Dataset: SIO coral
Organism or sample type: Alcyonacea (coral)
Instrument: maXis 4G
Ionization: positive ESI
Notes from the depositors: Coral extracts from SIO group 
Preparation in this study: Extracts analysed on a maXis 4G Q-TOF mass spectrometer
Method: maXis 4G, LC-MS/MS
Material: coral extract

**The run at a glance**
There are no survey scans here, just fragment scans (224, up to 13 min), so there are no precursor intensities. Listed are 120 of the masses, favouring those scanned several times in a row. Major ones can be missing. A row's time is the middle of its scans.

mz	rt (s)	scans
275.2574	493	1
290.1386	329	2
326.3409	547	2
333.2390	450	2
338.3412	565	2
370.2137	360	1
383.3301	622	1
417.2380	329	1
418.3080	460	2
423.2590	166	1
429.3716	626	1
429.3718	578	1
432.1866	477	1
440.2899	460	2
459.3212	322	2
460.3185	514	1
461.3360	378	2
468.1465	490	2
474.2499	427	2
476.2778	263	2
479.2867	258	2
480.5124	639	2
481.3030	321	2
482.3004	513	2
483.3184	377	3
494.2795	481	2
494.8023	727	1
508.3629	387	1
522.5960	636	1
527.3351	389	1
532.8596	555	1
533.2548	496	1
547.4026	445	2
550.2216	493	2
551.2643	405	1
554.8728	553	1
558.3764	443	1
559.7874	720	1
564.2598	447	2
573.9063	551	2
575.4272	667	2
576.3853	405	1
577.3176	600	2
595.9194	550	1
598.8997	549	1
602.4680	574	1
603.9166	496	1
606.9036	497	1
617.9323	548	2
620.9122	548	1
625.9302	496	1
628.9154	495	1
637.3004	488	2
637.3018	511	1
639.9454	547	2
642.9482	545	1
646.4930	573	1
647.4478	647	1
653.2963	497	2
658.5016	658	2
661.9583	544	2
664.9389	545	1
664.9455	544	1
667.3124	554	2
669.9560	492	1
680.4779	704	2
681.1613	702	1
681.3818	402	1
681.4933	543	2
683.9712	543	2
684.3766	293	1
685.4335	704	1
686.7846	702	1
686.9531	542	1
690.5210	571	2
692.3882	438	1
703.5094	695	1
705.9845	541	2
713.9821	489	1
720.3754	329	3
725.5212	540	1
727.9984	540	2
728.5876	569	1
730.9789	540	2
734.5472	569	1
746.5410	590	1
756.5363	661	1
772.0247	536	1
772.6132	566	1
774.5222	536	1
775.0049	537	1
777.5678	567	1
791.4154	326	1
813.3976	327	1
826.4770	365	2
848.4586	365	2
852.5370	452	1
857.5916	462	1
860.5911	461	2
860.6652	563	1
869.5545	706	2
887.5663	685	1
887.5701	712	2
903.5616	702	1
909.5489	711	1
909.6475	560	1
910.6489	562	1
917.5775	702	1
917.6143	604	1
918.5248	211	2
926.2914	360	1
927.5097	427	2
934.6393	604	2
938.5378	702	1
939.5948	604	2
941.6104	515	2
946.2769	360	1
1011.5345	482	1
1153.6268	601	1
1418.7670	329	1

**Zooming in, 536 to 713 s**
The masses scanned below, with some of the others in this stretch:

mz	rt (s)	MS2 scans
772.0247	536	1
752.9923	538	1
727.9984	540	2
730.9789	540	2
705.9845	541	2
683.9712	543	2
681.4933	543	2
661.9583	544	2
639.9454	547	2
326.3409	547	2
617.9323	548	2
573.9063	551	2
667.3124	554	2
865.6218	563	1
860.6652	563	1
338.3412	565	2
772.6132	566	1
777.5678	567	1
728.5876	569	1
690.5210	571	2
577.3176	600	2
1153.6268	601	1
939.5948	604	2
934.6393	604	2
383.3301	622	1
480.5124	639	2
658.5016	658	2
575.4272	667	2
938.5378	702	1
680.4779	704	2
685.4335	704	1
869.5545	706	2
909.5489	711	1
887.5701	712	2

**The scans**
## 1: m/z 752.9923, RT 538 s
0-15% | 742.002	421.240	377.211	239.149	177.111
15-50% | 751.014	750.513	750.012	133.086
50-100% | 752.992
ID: Small ions: 133.086 C6H13O3+.

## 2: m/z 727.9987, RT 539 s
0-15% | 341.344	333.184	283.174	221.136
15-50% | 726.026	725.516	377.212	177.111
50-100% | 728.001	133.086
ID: Small ions: 133.086 C6H13O3+.

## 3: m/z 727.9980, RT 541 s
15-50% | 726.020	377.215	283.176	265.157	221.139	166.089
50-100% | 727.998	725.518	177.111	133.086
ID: Small ions: 133.086 C6H13O3+.

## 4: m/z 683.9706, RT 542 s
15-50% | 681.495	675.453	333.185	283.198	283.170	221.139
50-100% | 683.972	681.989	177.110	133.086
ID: Small ions: 133.086 C6H13O3+.

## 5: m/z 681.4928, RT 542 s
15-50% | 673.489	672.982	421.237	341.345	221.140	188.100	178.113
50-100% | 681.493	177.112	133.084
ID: No annotation.

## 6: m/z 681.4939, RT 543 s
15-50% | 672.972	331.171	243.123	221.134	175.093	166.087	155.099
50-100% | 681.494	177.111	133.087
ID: Unassigned.

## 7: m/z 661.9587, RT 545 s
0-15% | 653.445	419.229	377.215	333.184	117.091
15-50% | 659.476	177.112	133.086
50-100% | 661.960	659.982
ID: Small ions: 133.086 C6H13O3+, 117.091 C6H13O2+.

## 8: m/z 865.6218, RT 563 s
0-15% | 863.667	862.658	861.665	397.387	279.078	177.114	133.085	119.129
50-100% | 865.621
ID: Tentative composition C44H90NaO14+. This ion alone may not settle the call.

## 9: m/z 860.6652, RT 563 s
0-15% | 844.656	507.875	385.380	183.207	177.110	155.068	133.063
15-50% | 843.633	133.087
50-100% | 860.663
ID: Tentative composition C44H94NO14+. A better scan would help confirm this.

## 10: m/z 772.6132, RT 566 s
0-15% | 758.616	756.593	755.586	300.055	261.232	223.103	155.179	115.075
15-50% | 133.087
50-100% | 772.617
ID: Losses from the precursor: NH3 to 755.586. Small ions: 155.179 C11H23+.

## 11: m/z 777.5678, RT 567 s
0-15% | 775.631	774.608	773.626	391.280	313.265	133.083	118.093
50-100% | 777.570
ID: Ion formula C40H82NaO12+; adduct and structure open. This ion alone may not settle the call.

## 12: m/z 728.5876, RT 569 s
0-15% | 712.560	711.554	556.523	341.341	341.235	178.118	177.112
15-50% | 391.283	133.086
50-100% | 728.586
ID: Tentative composition C38H82NO11+.
Assigned peaks:
728.586 = C38H82NO11+ (precursor)
391.283 = C24H39O4+
341.341 = C22H45O2+
341.235 = C22H31NO2+•

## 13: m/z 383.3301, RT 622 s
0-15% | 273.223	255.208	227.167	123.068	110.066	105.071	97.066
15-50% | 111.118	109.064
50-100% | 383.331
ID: Tentative composition C27H43O+.

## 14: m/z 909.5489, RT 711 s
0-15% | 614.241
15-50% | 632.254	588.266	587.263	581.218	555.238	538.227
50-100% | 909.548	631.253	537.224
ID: Tentative composition C55H74N4NaO6+. This ion alone may not settle the call.
Assigned peaks:
909.548 = C55H74N4NaO6+ (precursor)
588.266 = C34H37N4NaO4+•
581.218 = C36H32NNaO5+•

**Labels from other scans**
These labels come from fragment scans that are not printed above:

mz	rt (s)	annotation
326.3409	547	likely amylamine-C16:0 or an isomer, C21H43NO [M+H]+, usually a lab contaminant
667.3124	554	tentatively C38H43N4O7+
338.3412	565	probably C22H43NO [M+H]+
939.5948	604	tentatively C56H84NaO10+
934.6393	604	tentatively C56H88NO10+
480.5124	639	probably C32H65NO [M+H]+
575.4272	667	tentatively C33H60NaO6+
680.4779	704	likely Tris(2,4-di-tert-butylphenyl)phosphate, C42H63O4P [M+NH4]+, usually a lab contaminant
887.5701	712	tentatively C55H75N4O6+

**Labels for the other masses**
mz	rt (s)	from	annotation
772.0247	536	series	probably an ethoxylated polymer, one of a series with steps of C2H4O
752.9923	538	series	probably an ethoxylated polymer, one of a series with steps of C2H4O
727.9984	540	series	probably an ethoxylated polymer, one of a series with steps of C2H4O
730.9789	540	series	probably an ethoxylated polymer, one of a series with steps of C2H4O
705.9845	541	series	probably an ethoxylated polymer, one of a series with steps of C2H4O
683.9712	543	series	probably an ethoxylated polymer, one of a series with steps of C2H4O
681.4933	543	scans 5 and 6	unknown
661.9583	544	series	probably an ethoxylated polymer, one of a series with steps of C2H4O
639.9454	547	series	probably an ethoxylated polymer, one of a series with steps of C2H4O
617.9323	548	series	probably an ethoxylated polymer, one of a series with steps of C2H4O
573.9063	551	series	probably an ethoxylated polymer, one of a series with steps of C2H4O
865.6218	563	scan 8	tentatively C44H90NaO14+
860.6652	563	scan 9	tentatively C44H94NO14+
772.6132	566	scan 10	unknown
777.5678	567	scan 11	probably C40H82NaO12+
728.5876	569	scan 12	tentatively C38H82NO11+
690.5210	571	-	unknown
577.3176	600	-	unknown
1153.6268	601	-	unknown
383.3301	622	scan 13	tentatively C27H43O+
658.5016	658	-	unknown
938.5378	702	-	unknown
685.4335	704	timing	probably [M+Na]+ of the molecule that gives 680.4779 (likely Tris(2,4-di-tert-butylphenyl)phosphate), usually a lab contaminant
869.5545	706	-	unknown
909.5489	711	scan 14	tentatively C55H74N4NaO6+

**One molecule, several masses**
- At 704 s, 2 masses probably come from one molecule, likely Tris(2,4-di-tert-butylphenyl)phosphate (C42H63O4P), usually a lab contaminant: 680.4779 [M+NH4]+ and 685.4335 [M+Na]+.